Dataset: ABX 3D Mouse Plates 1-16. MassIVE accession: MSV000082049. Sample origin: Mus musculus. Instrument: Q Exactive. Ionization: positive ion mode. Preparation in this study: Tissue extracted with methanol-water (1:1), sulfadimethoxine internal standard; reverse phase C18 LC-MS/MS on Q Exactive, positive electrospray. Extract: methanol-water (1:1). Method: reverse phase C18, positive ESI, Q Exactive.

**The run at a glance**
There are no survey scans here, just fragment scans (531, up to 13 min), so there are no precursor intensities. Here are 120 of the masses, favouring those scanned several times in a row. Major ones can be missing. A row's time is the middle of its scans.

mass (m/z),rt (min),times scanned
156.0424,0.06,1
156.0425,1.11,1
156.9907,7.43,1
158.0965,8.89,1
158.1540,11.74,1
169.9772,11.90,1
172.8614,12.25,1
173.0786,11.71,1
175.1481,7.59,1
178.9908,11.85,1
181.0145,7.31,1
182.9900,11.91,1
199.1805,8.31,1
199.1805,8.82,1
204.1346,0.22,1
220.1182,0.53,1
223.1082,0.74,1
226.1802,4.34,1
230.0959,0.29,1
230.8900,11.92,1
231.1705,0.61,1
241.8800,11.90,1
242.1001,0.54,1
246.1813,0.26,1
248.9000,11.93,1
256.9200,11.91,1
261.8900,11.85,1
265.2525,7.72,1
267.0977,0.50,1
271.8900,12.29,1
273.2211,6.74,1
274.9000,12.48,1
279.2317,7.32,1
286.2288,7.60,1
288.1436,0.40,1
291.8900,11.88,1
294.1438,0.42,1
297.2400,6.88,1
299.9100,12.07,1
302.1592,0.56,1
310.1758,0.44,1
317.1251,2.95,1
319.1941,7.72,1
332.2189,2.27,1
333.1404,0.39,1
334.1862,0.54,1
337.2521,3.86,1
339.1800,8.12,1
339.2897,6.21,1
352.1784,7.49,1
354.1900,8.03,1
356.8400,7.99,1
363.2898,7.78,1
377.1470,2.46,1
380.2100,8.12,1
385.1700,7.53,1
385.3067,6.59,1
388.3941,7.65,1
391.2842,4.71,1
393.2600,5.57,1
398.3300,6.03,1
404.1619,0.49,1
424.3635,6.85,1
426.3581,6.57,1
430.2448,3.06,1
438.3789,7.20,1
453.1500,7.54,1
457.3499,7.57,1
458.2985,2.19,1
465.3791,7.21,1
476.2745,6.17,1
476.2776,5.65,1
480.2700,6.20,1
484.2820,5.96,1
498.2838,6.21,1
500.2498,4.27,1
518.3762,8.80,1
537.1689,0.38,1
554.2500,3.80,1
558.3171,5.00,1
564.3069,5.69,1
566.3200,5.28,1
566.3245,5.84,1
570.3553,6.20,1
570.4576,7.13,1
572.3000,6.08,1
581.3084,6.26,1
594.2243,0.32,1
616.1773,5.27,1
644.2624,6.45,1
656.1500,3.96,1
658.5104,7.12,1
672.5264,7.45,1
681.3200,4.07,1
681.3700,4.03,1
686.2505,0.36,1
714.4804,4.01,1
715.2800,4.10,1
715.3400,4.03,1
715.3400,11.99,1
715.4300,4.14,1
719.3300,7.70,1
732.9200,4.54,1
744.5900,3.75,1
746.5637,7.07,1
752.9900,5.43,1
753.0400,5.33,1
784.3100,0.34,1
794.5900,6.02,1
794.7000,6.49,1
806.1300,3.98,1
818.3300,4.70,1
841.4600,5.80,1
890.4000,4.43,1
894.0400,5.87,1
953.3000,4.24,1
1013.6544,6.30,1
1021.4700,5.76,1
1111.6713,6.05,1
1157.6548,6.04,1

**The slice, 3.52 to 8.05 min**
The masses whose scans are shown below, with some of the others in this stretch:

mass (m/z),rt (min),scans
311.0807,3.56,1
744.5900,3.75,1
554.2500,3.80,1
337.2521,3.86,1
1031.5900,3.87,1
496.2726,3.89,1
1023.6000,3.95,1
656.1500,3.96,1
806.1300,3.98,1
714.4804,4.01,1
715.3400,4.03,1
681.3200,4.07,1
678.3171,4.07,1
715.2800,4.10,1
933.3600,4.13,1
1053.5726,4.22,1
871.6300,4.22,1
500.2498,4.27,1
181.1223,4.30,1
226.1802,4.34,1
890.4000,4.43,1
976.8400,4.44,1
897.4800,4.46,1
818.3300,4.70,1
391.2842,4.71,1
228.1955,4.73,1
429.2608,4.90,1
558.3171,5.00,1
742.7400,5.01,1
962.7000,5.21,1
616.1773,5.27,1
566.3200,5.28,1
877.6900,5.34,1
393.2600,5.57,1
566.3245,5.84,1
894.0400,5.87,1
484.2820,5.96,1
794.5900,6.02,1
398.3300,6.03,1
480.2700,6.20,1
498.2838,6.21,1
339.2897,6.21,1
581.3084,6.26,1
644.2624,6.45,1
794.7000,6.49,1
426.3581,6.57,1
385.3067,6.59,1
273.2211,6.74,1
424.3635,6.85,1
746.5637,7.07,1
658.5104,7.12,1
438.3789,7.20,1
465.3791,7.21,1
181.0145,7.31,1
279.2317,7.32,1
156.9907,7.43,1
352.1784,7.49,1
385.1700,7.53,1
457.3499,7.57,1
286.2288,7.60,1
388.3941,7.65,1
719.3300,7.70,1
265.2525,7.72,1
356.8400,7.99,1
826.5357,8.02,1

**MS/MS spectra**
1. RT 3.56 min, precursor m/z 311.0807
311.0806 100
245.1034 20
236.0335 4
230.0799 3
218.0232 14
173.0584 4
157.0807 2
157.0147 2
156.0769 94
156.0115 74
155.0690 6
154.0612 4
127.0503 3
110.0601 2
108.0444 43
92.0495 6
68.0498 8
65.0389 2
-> [M+H]+ of Sulfadimethoxine (C12H14N4O4S); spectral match. COc1cc(NS(=O)(=O)c2ccc(N)cc2)nc(OC)n1 Ambiguous: Sulfadoxine (COc1ncnc(NS(=O)(=O)c2ccc(N)cc2)c1OC) fits too. Belongs to Benzene and substituted derivatives.
Fragment ions:
- 311.0806 C12H15N4O4S+ precursor
- 245.1034 C12H13N4O2+ (H2O2S lost)
- 218.0232 C6H8N3O4S+ (C6H7N lost)
- 156.0769 C6H10N3O2+ (C6H5NO2S lost)
- 156.0115 C6H6NO2S+ (C6H9N3O2 lost)
- 154.0612 C6H8N3O2+ (C6H7NO2S lost)
- 127.0503 C5H7N2O2+ (C7H8N2O2S lost)
- 110.0601 C6H8NO+
- 108.0444 C6H6NO+
- 92.0495 C6H6N+
- 65.0389 C5H5+

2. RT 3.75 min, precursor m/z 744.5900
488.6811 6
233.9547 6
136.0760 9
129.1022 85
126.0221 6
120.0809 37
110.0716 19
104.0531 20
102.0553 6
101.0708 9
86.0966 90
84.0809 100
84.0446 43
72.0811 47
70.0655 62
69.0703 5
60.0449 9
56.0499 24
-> By mass alone: 136.0760 C8H10NO+, 129.1022 C6H13N2O+, 120.0809 C8H10N+, 110.0716 C5H8N3+, 102.0553 C4H8NO2+, 101.0708 C4H9N2O+, 86.0966 C5H12N+, 84.0809 C5H10N+, 84.0446 C4H6NO+, 72.0811 C4H10N+, 70.0655 C4H8N+, 69.0703 C5H9+, 60.0449 C2H6NO+, 56.0499 C3H6N+. Commonly read as 120.0809 (phenylalanine immonium), 110.0716 (histidine immonium), 86.0966 (leucine or isoleucine immonium), though other structures fit. No formula scored well. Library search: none.

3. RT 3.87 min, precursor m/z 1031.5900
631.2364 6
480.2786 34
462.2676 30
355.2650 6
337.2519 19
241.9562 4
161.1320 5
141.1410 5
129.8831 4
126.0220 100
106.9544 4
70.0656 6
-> The ion is C52H91N2O14S2+. Likely class: Steroids and steroid derivatives.
Fragment ions:
- 631.2364 C28H43N2O10S2+
- 480.2786 C26H42NO5S+
- 462.2676 C26H40NO4S+
- 355.2650 C24H35O2+
- 161.1320 C12H17+
- 126.0220 C2H8NO3S+
- 70.0656 C4H8N+

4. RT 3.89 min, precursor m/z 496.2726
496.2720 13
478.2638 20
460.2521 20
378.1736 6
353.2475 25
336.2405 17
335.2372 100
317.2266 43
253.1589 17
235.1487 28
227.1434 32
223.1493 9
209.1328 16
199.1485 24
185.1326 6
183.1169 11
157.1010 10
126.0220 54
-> The ion is C26H42NO6S+. Likely class: Steroids and steroid derivatives.
Fragment ions:
- 496.2720 C26H42NO6S+ precursor
- 478.2638 C26H40NO5S+ (H2O lost)
- 460.2521 C26H38NO4S+ (2 H2O lost)
- 378.1736 C20H28NO4S+ (C6H14O2 lost)
- 353.2475 C24H33O2+
- 335.2372 C24H31O+
- 317.2266 C24H29+
- 253.1589 C18H21O+
- 235.1487 C18H19+
- 227.1434 C16H19O+
- 223.1493 C17H19+
- 209.1328 C16H17+
- 199.1485 C15H19+
- 185.1326 C14H17+
- 183.1169 C14H15+
- 157.1010 C12H13+
- 126.0220 C2H8NO3S+

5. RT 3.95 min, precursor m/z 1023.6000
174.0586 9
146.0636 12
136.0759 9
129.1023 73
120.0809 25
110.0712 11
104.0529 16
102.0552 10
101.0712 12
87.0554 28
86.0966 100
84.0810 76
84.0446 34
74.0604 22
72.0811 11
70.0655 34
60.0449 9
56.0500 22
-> By mass alone: 136.0759 C8H10NO+, 129.1023 C6H13N2O+, 120.0809 C8H10N+, 110.0712 C5H8N3+, 102.0552 C4H8NO2+, 101.0712 C4H9N2O+, 87.0554 C3H7N2O+, 86.0966 C5H12N+, 84.0810 C5H10N+, 84.0446 C4H6NO+, 74.0604 C3H8NO+, 72.0811 C4H10N+, 70.0655 C4H8N+, 60.0449 C2H6NO+, 56.0500 C3H6N+. Commonly read as 120.0809 (phenylalanine immonium), 86.0966 (leucine or isoleucine immonium), 84.0810 (lysine or pipecolate immonium), though other structures fit. No formula scored well. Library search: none.

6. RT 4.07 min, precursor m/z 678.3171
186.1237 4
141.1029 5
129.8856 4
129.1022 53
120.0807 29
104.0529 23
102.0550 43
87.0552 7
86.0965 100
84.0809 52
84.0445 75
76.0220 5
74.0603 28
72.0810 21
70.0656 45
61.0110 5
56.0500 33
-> By mass alone: 129.1022 C6H13N2O+, 120.0807 C8H10N+, 102.0550 C4H8NO2+, 87.0552 C3H7N2O+, 86.0965 C5H12N+, 84.0809 C5H10N+, 84.0445 C4H6NO+, 74.0603 C3H8NO+, 72.0810 C4H10N+, 70.0656 C4H8N+, 56.0500 C3H6N+. Commonly read as 120.0807 (phenylalanine immonium), 86.0965 (leucine or isoleucine immonium), 84.0809 (lysine or pipecolate immonium), though other structures fit. No formula scored well. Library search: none.

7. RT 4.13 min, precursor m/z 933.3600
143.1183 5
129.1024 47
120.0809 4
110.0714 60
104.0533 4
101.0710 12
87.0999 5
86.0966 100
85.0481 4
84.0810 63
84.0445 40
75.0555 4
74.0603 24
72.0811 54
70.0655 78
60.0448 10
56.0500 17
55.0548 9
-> By mass alone: 143.1183 C7H15N2O+, 129.1024 C6H13N2O+, 110.0714 C5H8N3+, 101.0710 C4H9N2O+, 86.0966 C5H12N+, 84.0810 C5H10N+, 84.0445 C4H6NO+, 74.0603 C3H8NO+, 72.0811 C4H10N+, 70.0655 C4H8N+, 60.0448 C2H6NO+, 56.0500 C3H6N+, 55.0548 C4H7+. Commonly read as 110.0714 (histidine immonium), 86.0966 (leucine or isoleucine immonium), 84.0810 (lysine or pipecolate immonium), though other structures fit. No formula scored well. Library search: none.

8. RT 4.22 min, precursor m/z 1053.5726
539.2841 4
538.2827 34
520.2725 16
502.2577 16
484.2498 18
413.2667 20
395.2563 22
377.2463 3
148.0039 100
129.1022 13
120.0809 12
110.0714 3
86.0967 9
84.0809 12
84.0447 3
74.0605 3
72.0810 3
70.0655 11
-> The ion is C52H90N2NaO14S2+. Likely class: Steroids and steroid derivatives.
Fragment ions:
- 129.1022 C6H13N2O+
- 120.0809 C8H10N+
- 86.0967 C5H12N+
- 84.0809 C5H10N+
- 70.0655 C4H8N+

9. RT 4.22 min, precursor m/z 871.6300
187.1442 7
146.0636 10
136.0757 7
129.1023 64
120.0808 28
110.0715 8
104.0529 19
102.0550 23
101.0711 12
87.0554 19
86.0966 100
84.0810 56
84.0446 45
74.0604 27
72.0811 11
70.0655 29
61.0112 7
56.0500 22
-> By mass alone: 136.0757 C8H10NO+, 129.1023 C6H13N2O+, 120.0808 C8H10N+, 110.0715 C5H8N3+, 102.0550 C4H8NO2+, 101.0711 C4H9N2O+, 87.0554 C3H7N2O+, 86.0966 C5H12N+, 84.0810 C5H10N+, 84.0446 C4H6NO+, 74.0604 C3H8NO+, 72.0811 C4H10N+, 70.0655 C4H8N+, 56.0500 C3H6N+. Commonly read as 120.0808 (phenylalanine immonium), 86.0966 (leucine or isoleucine immonium), 84.0810 (lysine or pipecolate immonium), though other structures fit. No formula scored well. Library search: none.

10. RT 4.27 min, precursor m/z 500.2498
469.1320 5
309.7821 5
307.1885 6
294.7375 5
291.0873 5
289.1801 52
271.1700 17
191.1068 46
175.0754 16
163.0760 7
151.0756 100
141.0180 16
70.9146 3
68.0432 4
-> C24H38NO10+; most likely C24H34O10 as [M+NH4]+. No structure assigned.
Fragment ions:
- 289.1801 C18H25O3+
- 271.1700 C18H23O2+
- 191.1068 C12H15O2+
- 175.0754 C11H11O2+
- 163.0760 C10H11O2+
- 151.0756 C9H11O2+
- 141.0180 C6H5O4+

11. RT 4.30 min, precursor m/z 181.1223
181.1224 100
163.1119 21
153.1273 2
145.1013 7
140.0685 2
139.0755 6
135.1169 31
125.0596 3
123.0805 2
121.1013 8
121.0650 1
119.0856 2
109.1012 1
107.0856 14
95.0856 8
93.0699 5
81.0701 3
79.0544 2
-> [M+H]+ of Dihydroactinidiolide (C11H16O2); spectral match. CC1(C)CCCC2(C)OC(=O)C=C12. Belongs to Benzofurans.
Fragment ions:
- 181.1224 C11H17O2+ precursor
- 163.1119 C11H15O+ (H2O lost)
- 153.1273 C10H17O+ (CO lost)
- 145.1013 C11H13+ (2 H2O lost)
- 139.0755 C8H11O2+ (C3H6 lost)
- 135.1169 C10H15+ (CH2O2 lost)
- 125.0596 C7H9O2+ (C4H8 lost)
- 123.0805 C8H11O+ (C3H6O lost)
- 121.1013 C9H13+ (C2H4O2 lost)
- 121.0650 C8H9O+ (C3H8O lost)
- 119.0856 C9H11+ (C2H6O2 lost)
- 109.1012 C8H13+ (C3H4O2 lost)
- 107.0856 C8H11+ (C3H6O2 lost)
- 95.0856 C7H11+ (C4H6O2 lost)
- 93.0699 C7H9+ (C4H8O2 lost)
- 81.0701 C6H9+ (C5H8O2 lost)
- 79.0544 C6H7+ (C5H10O2 lost)

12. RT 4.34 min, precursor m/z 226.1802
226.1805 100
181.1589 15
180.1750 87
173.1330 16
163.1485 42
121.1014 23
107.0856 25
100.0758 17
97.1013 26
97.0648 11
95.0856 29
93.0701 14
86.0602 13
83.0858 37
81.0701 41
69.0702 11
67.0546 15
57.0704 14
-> The ion is C13H24NO2+.
Fragment ions:
- 226.1805 C13H24NO2+ precursor
- 181.1589 C12H21O+ (CH3NO lost)
- 180.1750 C12H22N+ (CH2O2 lost)
- 173.1330 C13H17+ (2 H2O + NH3 lost)
- 163.1485 C12H19+ (CH5NO2 lost)
- 121.1014 C9H13+ (C4H11NO2 lost)
- 107.0856 C8H11+ (C5H13NO2 lost)
- 100.0758 C5H10NO+ (C8H14O lost)
- 97.1013 C7H13+ (C6H11NO2 lost)
- 97.0648 C6H9O+ (C7H15NO lost)
- 95.0856 C7H11+ (C6H13NO2 lost)
- 93.0701 C7H9+ (C6H15NO2 lost)
- 86.0602 C4H8NO+ (C9H16O lost)
- 83.0858 C6H11+ (C7H13NO2 lost)
- 81.0701 C6H9+ (C7H15NO2 lost)
- 69.0702 C5H9+ (C8H15NO2 lost)
- 67.0546 C5H7+ (C8H17NO2 lost)
- 57.0704 C4H9+ (C9H15NO2 lost)
Ranked candidates:
- 13-amino-13-oxotridecanoic acid, NC(=O)CCCCCCCCCCCC(=O)O as [M+H-H2O]+ (in silico) 9%
- azacyclotetradecane-2,14-dione, O=C1CCCCCCCCCCCC(=O)N1 as [M+H]+ 3%
- 12-(methylamino)-12-oxododecanoic acid, CNC(=O)CCCCCCCCCCC(=O)O as [M+H-H2O]+ 3%
- something else 85%

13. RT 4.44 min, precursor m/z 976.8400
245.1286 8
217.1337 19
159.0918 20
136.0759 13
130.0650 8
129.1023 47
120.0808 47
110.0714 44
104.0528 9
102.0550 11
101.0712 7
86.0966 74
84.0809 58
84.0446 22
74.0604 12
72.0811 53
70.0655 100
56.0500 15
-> By mass alone: 159.0918 C10H11N2+, 136.0759 C8H10NO+, 130.0650 C9H8N+, 129.1023 C6H13N2O+, 120.0808 C8H10N+, 110.0714 C5H8N3+, 102.0550 C4H8NO2+, 101.0712 C4H9N2O+, 86.0966 C5H12N+, 84.0809 C5H10N+, 84.0446 C4H6NO+, 74.0604 C3H8NO+, 72.0811 C4H10N+, 70.0655 C4H8N+, 56.0500 C3H6N+. Commonly read as 159.0918 (tryptophan immonium), 120.0808 (phenylalanine immonium), 110.0714 (histidine immonium), though other structures fit. No formula scored well. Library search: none.

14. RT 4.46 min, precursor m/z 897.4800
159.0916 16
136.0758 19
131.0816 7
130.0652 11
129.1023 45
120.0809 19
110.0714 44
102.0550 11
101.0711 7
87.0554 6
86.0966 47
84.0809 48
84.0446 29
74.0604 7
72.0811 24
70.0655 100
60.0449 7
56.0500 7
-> By mass alone: 159.0916 C10H11N2+, 136.0758 C8H10NO+, 131.0816 C5H11N2O2+, 130.0652 C9H8N+, 129.1023 C6H13N2O+, 120.0809 C8H10N+, 110.0714 C5H8N3+, 102.0550 C4H8NO2+, 101.0711 C4H9N2O+, 87.0554 C3H7N2O+, 86.0966 C5H12N+, 84.0809 C5H10N+, 84.0446 C4H6NO+, 74.0604 C3H8NO+, 72.0811 C4H10N+, 70.0655 C4H8N+, 60.0449 C2H6NO+, 56.0500 C3H6N+. Commonly read as 159.0916 (tryptophan immonium), 136.0758 (tyrosine immonium), 120.0809 (phenylalanine immonium), though other structures fit. No formula scored well. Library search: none.

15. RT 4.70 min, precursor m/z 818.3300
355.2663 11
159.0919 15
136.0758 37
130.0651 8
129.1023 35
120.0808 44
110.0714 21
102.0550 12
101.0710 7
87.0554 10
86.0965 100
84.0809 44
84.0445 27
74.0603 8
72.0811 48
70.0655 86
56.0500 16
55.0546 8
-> By mass alone: 159.0919 C10H11N2+, 136.0758 C8H10NO+, 130.0651 C9H8N+, 129.1023 C6H13N2O+, 120.0808 C8H10N+, 110.0714 C5H8N3+, 102.0550 C4H8NO2+, 101.0710 C4H9N2O+, 87.0554 C3H7N2O+, 86.0965 C5H12N+, 84.0809 C5H10N+, 84.0445 C4H6NO+, 74.0603 C3H8NO+, 72.0811 C4H10N+, 70.0655 C4H8N+, 56.0500 C3H6N+, 55.0546 C4H7+. Commonly read as 136.0758 (tyrosine immonium), 120.0808 (phenylalanine immonium), 110.0714 (histidine immonium), though other structures fit. No formula scored well. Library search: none.

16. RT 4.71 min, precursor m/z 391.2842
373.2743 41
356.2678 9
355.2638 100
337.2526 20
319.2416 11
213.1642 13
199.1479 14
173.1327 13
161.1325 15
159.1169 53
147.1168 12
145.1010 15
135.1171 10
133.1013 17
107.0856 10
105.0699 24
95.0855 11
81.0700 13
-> C24H39O4+; most likely C24H38O4 as [M+H]+. No structure assigned. Likely class: Steroids and steroid derivatives.
Fragment ions:
- 373.2743 C24H37O3+ (H2O lost)
- 355.2638 C24H35O2+ (2 H2O lost)
- 337.2526 C24H33O+ (3 H2O lost)
- 319.2416 C24H31+
- 213.1642 C16H21+ (C8H18O4 lost)
- 199.1479 C15H19+ (C9H20O4 lost)
- 173.1327 C13H17+
- 161.1325 C12H17+
- 159.1169 C12H15+
- 147.1168 C11H15+
- 145.1010 C11H13+
- 135.1171 C10H15+
- 133.1013 C10H13+
- 107.0856 C8H11+
- 105.0699 C8H9+
- 95.0855 C7H11+
- 81.0700 C6H9+
Ranked candidates for C24H38O4 [M+H]+:
- CC(CCC(=O)O)C1CCC2C3CC(=O)C4CC(O)CCC4(C)C3CCC12C 9%
- 3beta,7beta-Dihydroxychol-5-en-24-oic Acid, CC(CCC(=O)O)C1CCC2C3C(O)C=C4CC(O)CCC4(C)C3CCC12C 5%
- something else 86%

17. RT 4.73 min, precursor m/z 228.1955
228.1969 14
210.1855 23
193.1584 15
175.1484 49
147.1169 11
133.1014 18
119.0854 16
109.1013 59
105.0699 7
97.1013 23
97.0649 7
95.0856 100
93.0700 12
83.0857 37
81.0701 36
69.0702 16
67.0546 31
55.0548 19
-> The ion is C13H26NO2+. Likely class: Fatty Acyls.
Fragment ions:
- 228.1969 C13H26NO2+ precursor
- 210.1855 C13H24NO+ (H2O lost)
- 193.1584 C13H21O+ (H2O + NH3 lost)
- 175.1484 C13H19+ (2 H2O + NH3 lost)
- 147.1169 C11H15+
- 133.1014 C10H13+
- 119.0854 C9H11+
- 109.1013 C8H13+ (C5H13NO2 lost)
- 105.0699 C8H9+
- 97.1013 C7H13+ (C6H13NO2 lost)
- 97.0649 C6H9O+ (C7H17NO lost)
- 95.0856 C7H11+ (C6H15NO2 lost)
- 93.0700 C7H9+
- 83.0857 C6H11+ (C7H15NO2 lost)
- 81.0701 C6H9+ (C7H17NO2 lost)
- 69.0702 C5H9+ (C8H17NO2 lost)
- 67.0546 C5H7+ (C8H19NO2 lost)
- 55.0548 C4H7+ (C9H19NO2 lost)

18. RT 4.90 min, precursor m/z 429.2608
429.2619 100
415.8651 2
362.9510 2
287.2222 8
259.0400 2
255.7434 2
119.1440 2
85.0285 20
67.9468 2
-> The ion is C24H38NaO5+. Likely class: Steroids and steroid derivatives. Another ion of the same compound would help confirm this.
Fragment ions:
- 429.2619 C24H38NaO5+ precursor
- 287.2222 C16H31O4+ (C8H7NaO lost)
- 85.0285 C4H5O2+

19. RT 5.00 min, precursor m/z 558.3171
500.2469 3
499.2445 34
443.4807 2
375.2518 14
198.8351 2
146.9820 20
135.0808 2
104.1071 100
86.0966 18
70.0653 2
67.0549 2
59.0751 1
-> C26H50NNaO8P+; most likely C26H50NO8P as [M+Na]+. No structure assigned. Likely class: Glycerophospholipids.
Fragment ions:
- 499.2445 C23H41NaO8P+ (C3H9N lost)
- 375.2518 C21H36NaO4+ (C5H14NO4P lost)
- 146.9820 C2H5NaO4P+
- 104.1071 C5H14NO+
- 86.0966 C5H12N+

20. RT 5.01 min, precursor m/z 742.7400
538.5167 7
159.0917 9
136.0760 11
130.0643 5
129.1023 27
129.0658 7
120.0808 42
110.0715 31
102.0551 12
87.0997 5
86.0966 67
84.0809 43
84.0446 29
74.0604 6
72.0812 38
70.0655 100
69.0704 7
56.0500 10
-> By mass alone: 159.0917 C10H11N2+, 136.0760 C8H10NO+, 129.1023 C6H13N2O+, 129.0658 C5H9N2O2+, 120.0808 C8H10N+, 110.0715 C5H8N3+, 102.0551 C4H8NO2+, 86.0966 C5H12N+, 84.0809 C5H10N+, 84.0446 C4H6NO+, 74.0604 C3H8NO+, 72.0812 C4H10N+, 70.0655 C4H8N+, 69.0704 C5H9+, 56.0500 C3H6N+. Commonly read as 120.0808 (phenylalanine immonium), 110.0715 (histidine immonium), 86.0966 (leucine or isoleucine immonium), though other structures fit. Candidate ion formulas, none certain: C45H96N3O4+, score 0.26. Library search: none.

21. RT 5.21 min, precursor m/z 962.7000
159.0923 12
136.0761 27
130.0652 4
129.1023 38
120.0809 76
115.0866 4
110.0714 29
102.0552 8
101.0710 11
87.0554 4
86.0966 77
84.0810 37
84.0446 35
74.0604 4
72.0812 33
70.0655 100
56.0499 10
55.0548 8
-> By mass alone: 159.0923 C10H11N2+, 136.0761 C8H10NO+, 129.1023 C6H13N2O+, 120.0809 C8H10N+, 110.0714 C5H8N3+, 102.0552 C4H8NO2+, 101.0710 C4H9N2O+, 86.0966 C5H12N+, 84.0810 C5H10N+, 84.0446 C4H6NO+, 72.0812 C4H10N+, 70.0655 C4H8N+, 56.0499 C3H6N+, 55.0548 C4H7+. Commonly read as 136.0761 (tyrosine immonium), 120.0809 (phenylalanine immonium), 110.0714 (histidine immonium), though other structures fit. No formula scored well. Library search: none.

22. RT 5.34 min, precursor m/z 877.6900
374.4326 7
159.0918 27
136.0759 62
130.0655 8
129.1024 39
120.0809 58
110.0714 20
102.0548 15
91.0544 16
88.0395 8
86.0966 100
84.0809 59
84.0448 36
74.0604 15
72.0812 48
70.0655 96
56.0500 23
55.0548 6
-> By mass alone: 159.0918 C10H11N2+, 136.0759 C8H10NO+, 130.0655 C9H8N+, 129.1024 C6H13N2O+, 120.0809 C8H10N+, 110.0714 C5H8N3+, 102.0548 C4H8NO2+, 91.0544 C7H7+, 88.0395 C3H6NO2+, 86.0966 C5H12N+, 84.0809 C5H10N+, 84.0448 C4H6NO+, 74.0604 C3H8NO+, 72.0812 C4H10N+, 70.0655 C4H8N+, 56.0500 C3H6N+, 55.0548 C4H7+. Commonly read as 159.0918 (tryptophan immonium), 136.0759 (tyrosine immonium), 120.0809 (phenylalanine immonium), though other structures fit. No formula scored well. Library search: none.

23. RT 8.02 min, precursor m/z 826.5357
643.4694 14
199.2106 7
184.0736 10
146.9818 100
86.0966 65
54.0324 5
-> C46H78NNaO8P+; most likely C46H78NO8P as [M+Na]+. No structure assigned. Likely class: Glycerophospholipids.
Fragment ions:
- 146.9818 C2H5NaO4P+
- 86.0966 C5H12N+
- 54.0324 CH5NNa+

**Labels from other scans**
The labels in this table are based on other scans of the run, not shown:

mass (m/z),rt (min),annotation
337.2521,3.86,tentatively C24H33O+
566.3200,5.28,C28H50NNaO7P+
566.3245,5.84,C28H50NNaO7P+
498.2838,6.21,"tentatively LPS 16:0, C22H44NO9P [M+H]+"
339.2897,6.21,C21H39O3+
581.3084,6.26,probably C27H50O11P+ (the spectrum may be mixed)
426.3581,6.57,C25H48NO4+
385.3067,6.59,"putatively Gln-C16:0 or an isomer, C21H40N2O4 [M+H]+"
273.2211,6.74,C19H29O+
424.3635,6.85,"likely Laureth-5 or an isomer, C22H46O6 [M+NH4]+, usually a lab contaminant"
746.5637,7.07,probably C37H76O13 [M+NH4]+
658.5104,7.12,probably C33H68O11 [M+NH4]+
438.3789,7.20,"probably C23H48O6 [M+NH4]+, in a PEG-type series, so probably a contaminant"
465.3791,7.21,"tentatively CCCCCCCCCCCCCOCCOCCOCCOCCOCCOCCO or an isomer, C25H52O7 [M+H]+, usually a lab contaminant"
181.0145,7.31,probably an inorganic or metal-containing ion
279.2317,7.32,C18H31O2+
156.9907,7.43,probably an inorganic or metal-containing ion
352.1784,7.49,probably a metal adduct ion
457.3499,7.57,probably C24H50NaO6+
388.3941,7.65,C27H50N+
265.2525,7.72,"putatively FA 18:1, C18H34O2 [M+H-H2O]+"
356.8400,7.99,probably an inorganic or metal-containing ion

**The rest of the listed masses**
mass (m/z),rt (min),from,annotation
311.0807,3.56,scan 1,"putatively Sulfadimethoxine or an isomer, C12H14N4O4S [M+H]+, often an added standard"
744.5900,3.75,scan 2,unassigned
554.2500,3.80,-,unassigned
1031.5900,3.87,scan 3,C52H91N2O14S2+
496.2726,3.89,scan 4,C26H42NO6S+
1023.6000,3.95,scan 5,unassigned
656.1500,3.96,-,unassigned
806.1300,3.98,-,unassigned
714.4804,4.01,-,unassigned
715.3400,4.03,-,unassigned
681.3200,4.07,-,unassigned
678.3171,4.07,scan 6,unassigned
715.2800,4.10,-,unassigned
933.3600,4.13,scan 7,unassigned
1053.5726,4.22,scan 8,C52H90N2NaO14S2+
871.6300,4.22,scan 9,unassigned
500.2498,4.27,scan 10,probably C24H34O10 [M+NH4]+
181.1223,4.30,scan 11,"putatively Dihydroactinidiolide, C11H16O2 [M+H]+"
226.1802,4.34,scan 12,C13H24NO2+
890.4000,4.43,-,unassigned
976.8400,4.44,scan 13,unassigned
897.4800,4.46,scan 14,unassigned
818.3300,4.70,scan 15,unassigned
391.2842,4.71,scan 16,probably C24H38O4 [M+H]+
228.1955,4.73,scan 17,C13H26NO2+
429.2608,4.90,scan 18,probably C24H38NaO5+
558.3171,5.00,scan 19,probably C26H50NO8P [M+Na]+
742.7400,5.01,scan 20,unassigned
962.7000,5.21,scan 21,unassigned
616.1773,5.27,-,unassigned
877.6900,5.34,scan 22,unassigned
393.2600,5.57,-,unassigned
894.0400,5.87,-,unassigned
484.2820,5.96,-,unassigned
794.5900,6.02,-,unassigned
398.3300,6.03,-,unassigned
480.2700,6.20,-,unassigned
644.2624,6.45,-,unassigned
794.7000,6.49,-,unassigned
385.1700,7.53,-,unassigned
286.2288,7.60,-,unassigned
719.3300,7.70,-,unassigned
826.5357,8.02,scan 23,probably C46H78NO8P [M+Na]+